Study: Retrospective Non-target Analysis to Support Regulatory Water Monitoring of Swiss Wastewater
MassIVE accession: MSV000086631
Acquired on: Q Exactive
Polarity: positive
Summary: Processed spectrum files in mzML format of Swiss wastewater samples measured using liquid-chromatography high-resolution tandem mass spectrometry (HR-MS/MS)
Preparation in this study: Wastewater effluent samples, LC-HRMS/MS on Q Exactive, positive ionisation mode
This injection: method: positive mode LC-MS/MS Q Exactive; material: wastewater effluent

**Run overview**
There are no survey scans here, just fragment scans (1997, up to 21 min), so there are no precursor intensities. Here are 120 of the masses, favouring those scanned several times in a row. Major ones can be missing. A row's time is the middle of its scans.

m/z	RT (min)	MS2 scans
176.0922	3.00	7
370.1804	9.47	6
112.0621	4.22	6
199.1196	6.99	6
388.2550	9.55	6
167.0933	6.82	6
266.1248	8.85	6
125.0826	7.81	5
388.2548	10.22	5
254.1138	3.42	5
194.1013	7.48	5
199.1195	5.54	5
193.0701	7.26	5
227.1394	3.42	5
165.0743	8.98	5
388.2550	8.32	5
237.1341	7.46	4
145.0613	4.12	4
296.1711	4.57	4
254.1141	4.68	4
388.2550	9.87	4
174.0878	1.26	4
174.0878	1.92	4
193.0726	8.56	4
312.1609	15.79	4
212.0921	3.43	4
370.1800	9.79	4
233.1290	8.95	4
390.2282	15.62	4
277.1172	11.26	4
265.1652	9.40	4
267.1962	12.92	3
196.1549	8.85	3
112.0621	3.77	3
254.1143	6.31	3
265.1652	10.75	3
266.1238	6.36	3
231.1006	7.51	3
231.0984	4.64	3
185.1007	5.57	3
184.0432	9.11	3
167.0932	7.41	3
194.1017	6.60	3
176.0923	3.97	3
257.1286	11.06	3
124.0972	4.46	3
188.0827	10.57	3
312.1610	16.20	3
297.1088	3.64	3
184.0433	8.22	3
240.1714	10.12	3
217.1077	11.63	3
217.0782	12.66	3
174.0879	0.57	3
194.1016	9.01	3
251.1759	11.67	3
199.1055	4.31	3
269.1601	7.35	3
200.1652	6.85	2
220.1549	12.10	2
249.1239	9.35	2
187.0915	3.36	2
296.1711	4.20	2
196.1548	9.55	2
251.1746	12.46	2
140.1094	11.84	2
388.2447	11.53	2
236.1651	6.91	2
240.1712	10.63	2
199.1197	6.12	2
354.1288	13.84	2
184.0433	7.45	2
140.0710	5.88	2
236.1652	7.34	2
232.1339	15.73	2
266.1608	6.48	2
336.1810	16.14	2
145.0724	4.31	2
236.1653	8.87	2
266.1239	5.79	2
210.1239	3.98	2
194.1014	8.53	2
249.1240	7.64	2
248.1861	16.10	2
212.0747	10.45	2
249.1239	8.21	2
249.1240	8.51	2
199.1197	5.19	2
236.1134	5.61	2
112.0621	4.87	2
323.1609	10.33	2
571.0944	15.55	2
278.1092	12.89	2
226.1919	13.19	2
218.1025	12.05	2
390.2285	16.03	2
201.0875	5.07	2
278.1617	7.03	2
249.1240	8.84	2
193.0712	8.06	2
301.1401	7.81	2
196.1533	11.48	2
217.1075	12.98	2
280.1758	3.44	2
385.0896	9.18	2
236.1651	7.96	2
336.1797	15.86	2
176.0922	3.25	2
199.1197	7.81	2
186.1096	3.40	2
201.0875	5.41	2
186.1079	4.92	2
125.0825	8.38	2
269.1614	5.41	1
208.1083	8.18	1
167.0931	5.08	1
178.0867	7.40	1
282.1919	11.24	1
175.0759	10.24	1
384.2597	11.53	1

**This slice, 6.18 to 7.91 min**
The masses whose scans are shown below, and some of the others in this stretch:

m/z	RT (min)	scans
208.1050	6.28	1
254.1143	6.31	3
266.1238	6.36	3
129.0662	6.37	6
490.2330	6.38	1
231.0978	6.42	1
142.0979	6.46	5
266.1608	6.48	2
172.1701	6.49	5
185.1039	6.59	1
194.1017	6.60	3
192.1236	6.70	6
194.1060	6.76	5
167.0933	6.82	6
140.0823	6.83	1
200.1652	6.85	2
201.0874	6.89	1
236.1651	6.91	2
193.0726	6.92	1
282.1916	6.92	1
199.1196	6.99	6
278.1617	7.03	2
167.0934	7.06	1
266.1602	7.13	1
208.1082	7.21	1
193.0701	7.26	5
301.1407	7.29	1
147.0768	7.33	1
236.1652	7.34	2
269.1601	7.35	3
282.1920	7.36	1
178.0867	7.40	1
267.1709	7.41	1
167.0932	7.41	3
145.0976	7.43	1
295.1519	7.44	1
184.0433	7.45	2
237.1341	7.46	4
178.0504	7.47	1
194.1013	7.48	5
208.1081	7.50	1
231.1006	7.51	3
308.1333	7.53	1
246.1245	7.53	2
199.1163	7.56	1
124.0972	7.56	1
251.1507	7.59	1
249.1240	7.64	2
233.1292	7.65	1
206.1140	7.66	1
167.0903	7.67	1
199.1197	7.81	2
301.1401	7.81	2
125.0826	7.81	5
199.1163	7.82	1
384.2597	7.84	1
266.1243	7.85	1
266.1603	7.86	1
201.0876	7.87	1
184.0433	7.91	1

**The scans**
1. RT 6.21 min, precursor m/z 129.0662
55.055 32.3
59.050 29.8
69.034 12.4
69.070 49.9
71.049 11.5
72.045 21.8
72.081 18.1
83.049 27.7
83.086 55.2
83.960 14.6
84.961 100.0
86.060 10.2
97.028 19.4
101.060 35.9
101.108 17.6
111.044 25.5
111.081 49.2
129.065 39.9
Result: The ion is C5H9N2O2+.

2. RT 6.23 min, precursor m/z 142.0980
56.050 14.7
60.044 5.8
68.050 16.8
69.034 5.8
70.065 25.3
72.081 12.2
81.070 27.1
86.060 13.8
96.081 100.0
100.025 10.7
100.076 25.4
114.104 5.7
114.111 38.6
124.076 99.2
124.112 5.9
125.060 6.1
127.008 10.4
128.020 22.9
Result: Ion C6H12N3O+, likely [M+H]+ of C6H11N3O; structure open.

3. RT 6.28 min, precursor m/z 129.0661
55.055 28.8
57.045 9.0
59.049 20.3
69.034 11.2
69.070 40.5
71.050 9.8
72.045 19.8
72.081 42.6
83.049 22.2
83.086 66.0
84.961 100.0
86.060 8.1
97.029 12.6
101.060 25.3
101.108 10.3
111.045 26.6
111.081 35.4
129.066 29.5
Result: The ion is C5H9N2O2+.

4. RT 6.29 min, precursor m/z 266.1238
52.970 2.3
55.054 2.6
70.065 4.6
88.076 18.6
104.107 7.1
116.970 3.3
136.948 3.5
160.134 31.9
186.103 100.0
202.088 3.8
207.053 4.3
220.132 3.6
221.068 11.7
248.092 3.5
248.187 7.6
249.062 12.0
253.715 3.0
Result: Fragments with one fitting formula: 160.134 C8H18NO2+, 104.107 C5H14NO+, 88.076 C4H10NO+.

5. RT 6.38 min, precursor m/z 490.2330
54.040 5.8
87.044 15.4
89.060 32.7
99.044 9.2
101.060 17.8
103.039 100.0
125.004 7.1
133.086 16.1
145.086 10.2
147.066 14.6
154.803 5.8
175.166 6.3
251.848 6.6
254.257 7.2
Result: Fragments with one fitting formula: 147.066 C6H11O4+, 145.086 C7H13O3+, 133.086 C6H13O3+, 103.039 C4H7O3+, 101.060 C5H9O2+, 99.044 C5H7O2+, 89.060 C4H9O2+, 87.044 C4H7O2+. Candidate ion formulas, none certain: C19H40NO11S+ 0.15.

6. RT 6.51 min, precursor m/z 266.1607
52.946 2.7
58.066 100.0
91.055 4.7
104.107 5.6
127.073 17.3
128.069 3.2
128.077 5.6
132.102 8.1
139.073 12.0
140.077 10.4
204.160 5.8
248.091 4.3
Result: Ion formula probably C11H24NO6+. A better scan would help confirm this. Confidence 0.78.
Fragment ions:
  58.066 C3H8N+
  91.055 C7H7+
  104.107 C5H14NO+
  132.102 C6H14NO2+
  204.160 C10H22NO3+ (loss of CH2O3)

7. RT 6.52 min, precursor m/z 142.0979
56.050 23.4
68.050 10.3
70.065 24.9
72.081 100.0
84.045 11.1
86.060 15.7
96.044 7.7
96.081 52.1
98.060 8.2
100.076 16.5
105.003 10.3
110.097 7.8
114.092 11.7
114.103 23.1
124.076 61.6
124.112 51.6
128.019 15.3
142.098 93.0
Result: Ion C6H12N3O+, likely [M+H]+ of C6H11N3O; structure open. Confidence 0.77.
Fragment ions:
  56.050 C3H6N+ (loss of C3H6N2O)
  68.050 C4H6N+ (loss of C2H6N2O)
  70.065 C4H8N+ (loss of C2H4N2O)
  72.081 C4H10N+ (loss of C2H2N2O)
  84.045 C4H6NO+ (loss of C2H6N2)
  86.060 C4H8NO+ (loss of C2H4N2)
  96.044 C5H6NO+ (loss of CH6N2)
  98.060 C5H8NO+ (loss of CH4N2)
  100.076 C5H10NO+ (loss of CH2N2)
  114.103 C5H12N3+ (loss of CO)
  142.098 precursor

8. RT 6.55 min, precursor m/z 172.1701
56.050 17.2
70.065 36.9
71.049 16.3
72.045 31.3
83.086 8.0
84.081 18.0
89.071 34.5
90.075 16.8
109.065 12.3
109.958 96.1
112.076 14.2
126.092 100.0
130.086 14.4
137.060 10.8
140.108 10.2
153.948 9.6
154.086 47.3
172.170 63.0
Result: Ion formula probably C10H22NO+. Much of the strong signal is not assigned to this ion.

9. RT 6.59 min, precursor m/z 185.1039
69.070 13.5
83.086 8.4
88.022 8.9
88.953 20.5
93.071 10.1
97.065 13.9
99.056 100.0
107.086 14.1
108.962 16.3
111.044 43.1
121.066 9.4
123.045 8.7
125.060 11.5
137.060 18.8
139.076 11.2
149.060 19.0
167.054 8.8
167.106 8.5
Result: Ion formula probably C7H13N4O2+. Confidence 0.80.
Fragment ions:
  69.070 C5H9+
  99.056 C4H7N2O+ (loss of C3H6N2O)

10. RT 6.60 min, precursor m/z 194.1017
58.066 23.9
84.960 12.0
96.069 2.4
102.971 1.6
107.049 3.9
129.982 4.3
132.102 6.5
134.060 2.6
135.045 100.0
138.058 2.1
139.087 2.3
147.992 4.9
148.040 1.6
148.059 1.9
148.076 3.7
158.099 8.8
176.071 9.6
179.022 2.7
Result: Fragments with one fitting formula: 132.102 C6H14NO2+, 58.066 C3H8N+.

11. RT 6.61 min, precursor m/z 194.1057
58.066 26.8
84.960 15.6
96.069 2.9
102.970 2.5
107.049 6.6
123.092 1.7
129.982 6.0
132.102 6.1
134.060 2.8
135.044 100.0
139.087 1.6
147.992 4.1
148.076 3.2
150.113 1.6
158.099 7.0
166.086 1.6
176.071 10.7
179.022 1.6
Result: Fragments with one fitting formula: 58.066 C3H8N+.

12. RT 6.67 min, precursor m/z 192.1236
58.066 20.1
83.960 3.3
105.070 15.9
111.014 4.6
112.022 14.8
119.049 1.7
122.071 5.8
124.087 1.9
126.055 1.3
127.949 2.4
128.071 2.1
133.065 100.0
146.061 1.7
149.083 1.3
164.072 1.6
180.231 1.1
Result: Ion formula probably C8H18NO4+. This spectrum alone may not be enough to confirm it.

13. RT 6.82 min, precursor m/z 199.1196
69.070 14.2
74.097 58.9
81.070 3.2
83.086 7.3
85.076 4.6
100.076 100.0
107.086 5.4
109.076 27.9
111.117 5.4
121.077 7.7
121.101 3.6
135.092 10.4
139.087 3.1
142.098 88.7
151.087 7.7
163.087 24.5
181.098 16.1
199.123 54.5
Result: Fragments with one fitting formula: 151.087 C8H11N2O+, 142.098 C6H12N3O+, 135.092 C8H11N2+, 121.077 C7H9N2+, 109.076 C6H9N2+, 107.086 C8H11+, 100.076 C5H10NO+, 83.086 C6H11+, 74.097 C4H12N+, 69.070 C5H9+. Candidate ion formulas, none certain: C8H15N4O2+ 0.44.

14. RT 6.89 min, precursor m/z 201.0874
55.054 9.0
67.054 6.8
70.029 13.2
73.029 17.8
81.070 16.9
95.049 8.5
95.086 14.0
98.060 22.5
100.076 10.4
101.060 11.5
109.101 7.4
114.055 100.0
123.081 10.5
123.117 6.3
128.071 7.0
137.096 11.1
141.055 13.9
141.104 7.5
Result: The ion is C8H13N2O4+. Confidence 1.00.
Fragment ions:
  55.054 C4H7+
  67.054 C5H7+
  70.029 C3H4NO+
  73.029 C3H5O2+
  81.070 C6H9+
  95.049 C6H7O+
  95.086 C7H11+
  98.060 C5H8NO+
  100.076 C5H10NO+
  101.060 C5H9O2+
  114.055 C5H8NO2+ (loss of C3H5NO2)
  128.071 C6H10NO2+ (loss of C2H3NO2)
  141.055 C7H9O3+ (loss of CH4N2O)

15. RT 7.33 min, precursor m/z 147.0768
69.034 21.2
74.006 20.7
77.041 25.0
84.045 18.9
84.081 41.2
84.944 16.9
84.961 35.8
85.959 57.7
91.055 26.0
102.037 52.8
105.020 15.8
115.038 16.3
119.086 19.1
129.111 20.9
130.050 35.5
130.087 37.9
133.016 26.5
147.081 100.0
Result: Ion formula probably C5H11N2O3+.

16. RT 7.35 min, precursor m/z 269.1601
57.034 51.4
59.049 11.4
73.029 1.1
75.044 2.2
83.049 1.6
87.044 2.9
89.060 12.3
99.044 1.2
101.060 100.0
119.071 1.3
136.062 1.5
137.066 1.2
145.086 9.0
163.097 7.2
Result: Ion C11H25O7+, likely [M+H]+ of C11H24O7; structure open. Confidence 1.00.
Possible structures for C11H24O7 [M+H]+ (probability):
  1,3-bis[2-(2-hydroxyethoxy)ethoxy]propan-2-ol, OCCOCCOCC(O)COCCOCCO: 0.21
  2-[2-[2,3-bis(2-hydroxyethoxy)propoxy]ethoxy]ethanol, OCCOCCOCC(COCCO)OCCO: 0.09
  2-[2-[1,3-bis(2-hydroxyethoxy)propan-2-yloxy]ethoxy]ethanol, OCCOCCOC(COCCO)COCCO: 0.07
  OCCOCCOCC(CO)OCCOCCO (in silico): 0.03
  other: 0.60
Fragment ions:
  57.034 C3H5O+
  59.049 C3H7O+
  89.060 C4H9O2+
  101.060 C5H9O2+
  145.086 C7H13O3+
  163.097 C7H15O4+

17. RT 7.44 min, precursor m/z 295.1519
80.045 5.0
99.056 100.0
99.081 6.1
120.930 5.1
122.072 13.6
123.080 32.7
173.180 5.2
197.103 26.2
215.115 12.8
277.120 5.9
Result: Fragments with one fitting formula: 122.072 C6H8N3+, 99.081 C6H11O+, 99.056 C4H7N2O+. Candidate ion formulas, none certain: C12H19N6O3+ 0.30.

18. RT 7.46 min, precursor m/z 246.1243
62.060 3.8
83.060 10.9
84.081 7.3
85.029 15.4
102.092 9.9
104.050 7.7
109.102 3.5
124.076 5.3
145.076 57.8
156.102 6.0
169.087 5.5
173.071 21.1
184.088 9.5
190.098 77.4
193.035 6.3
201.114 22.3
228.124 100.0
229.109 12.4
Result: Fragments with one fitting formula: 156.102 C8H14NO2+, 145.076 C9H9N2+, 124.076 C7H10NO+, 104.050 C7H6N+, 102.092 C5H12NO+, 85.029 C4H5O2+, 84.081 C5H10N+, 83.060 C4H7N2+.

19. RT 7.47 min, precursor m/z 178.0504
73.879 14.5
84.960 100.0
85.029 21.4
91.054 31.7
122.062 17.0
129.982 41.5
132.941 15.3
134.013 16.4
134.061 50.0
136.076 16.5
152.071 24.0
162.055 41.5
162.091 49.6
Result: Likely calcium adduct ion: CaC3H12N3O3+. Confidence 0.56.

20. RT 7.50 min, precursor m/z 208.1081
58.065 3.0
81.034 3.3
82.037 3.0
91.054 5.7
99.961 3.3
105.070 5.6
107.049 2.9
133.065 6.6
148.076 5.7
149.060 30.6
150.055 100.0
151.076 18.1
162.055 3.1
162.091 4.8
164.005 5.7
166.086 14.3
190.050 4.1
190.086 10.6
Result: Candidate ion formulas, none certain: C10H14N3O2+ 0.69. Assuming C10H14N3O2+: fragments: 166.086 C9H12NO2+, 151.076 C9H11O2+, 150.055 C8H8NO2+, 149.060 C9H9O2+, 148.076 C9H10NO+, 133.065 C9H9O+, 105.070 C8H9+, 91.054 C7H7+.

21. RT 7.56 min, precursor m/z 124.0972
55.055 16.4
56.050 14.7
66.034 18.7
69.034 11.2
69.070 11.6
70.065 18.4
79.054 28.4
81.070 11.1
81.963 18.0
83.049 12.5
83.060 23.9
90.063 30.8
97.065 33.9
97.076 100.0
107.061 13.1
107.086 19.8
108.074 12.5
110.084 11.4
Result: Mass differences fit 3 H2O to 70.065.

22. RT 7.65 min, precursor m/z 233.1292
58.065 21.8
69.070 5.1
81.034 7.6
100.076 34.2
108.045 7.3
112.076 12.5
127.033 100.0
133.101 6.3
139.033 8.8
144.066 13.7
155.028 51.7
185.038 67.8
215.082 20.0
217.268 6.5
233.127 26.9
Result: Fragments with one fitting formula: 133.101 C10H13+, 112.076 C6H10NO+, 108.045 C6H6NO+, 100.076 C5H10NO+, 81.034 C5H5O+, 69.070 C5H9+, 58.065 C3H8N+.

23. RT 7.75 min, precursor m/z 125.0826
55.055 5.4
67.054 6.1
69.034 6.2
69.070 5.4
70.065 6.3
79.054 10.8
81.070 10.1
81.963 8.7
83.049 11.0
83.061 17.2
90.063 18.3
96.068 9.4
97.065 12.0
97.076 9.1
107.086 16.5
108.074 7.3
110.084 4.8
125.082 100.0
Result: Ion formula probably C5H9N4+. This spectrum alone may not be enough to confirm it.

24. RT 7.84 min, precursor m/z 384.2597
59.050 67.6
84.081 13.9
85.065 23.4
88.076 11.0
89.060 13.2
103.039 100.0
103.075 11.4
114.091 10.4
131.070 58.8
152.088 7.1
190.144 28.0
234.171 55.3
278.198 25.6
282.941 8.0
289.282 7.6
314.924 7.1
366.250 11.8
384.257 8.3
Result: Ion formula probably C17H38NO8+. A better scan would help confirm this. Confidence 0.83.
Fragment ions:
  59.050 C3H7O+
  85.065 C5H9O+
  89.060 C4H9O2+
  103.039 C4H7O3+
  103.075 C5H11O2+
  131.070 C6H11O3+
  190.144 C9H20NO3+
  234.171 C11H24NO4+
  278.198 C13H28NO5+
  366.250 C17H36NO7+ (loss of H2O)
  384.257 precursor

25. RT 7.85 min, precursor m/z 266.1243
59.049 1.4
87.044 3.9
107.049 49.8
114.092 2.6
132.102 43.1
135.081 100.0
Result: Level 4: C10H20NO7+.
Fragment ions:
  107.049 C7H7O+
  132.102 C6H14NO2+
  135.081 C9H11O+

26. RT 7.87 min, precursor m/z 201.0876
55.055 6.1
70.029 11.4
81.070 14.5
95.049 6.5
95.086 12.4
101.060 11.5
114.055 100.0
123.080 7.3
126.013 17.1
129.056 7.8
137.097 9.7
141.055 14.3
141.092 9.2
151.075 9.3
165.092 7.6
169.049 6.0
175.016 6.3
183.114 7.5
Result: The ion is C8H13N2O4+. Confidence 1.00.
Fragment ions:
  55.055 C4H7+
  70.029 C3H4NO+
  81.070 C6H9+
  95.049 C6H7O+
  95.086 C7H11+
  101.060 C5H9O2+
  114.055 C5H8NO2+ (loss of C3H5NO2)
  129.056 C6H9O3+ (loss of C2H4N2O)
  141.055 C7H9O3+ (loss of CH4N2O)

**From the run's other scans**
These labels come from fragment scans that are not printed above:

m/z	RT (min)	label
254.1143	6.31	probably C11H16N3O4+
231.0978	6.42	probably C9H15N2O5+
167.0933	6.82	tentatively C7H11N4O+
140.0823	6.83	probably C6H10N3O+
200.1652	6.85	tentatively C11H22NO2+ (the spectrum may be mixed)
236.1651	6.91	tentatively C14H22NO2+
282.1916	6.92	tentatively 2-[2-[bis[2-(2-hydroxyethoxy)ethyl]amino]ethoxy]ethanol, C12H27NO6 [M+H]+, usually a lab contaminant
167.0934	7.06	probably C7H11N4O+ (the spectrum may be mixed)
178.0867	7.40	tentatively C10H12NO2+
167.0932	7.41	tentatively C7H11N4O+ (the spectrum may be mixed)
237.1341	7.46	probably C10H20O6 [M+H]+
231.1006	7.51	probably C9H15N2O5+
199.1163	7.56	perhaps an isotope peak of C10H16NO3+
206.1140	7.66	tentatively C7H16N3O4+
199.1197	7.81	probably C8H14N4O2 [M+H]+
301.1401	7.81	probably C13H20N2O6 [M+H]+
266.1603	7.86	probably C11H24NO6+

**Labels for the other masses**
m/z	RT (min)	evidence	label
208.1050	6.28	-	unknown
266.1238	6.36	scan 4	unknown
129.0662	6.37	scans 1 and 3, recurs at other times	probably C5H9N2O2+ (perhaps background, or a peak's tail)
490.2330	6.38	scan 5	unknown
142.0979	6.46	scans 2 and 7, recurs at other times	probably C6H11N3O [M+H]+ (perhaps background, or a peak's tail)
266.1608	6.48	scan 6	tentatively C11H24NO6+
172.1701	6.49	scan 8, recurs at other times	tentatively C10H22NO+ (the spectrum may be mixed) (perhaps background, or a peak's tail)
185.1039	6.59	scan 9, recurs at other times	tentatively C7H13N4O2+ (perhaps background, or a peak's tail)
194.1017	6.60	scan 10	unknown
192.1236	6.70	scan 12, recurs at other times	tentatively C8H18NO4+ (perhaps background, or a peak's tail)
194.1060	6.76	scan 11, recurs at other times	unknown (perhaps background, or a peak's tail)
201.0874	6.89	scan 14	C8H13N2O4+
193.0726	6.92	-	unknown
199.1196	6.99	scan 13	unknown
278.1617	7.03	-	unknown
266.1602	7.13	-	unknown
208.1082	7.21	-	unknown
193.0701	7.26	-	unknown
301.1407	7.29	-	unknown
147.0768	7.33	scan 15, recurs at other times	tentatively C5H11N2O3+ (perhaps background, or a peak's tail)
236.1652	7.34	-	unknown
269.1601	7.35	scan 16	probably C11H24O7 [M+H]+
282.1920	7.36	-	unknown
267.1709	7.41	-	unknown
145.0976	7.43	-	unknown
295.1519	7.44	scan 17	unknown
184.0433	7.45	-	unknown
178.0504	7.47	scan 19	probably a calcium adduct ion
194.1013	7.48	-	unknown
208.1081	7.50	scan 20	unknown
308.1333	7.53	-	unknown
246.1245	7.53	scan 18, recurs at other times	unknown (perhaps background, or a peak's tail)
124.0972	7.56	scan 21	unknown
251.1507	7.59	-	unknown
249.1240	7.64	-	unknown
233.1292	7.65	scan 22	unknown
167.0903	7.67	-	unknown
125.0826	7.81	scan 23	tentatively C5H9N4+
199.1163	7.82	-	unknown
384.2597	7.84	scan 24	tentatively C17H38NO8+
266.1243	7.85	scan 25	C10H20NO7+
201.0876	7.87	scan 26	C8H13N2O4+
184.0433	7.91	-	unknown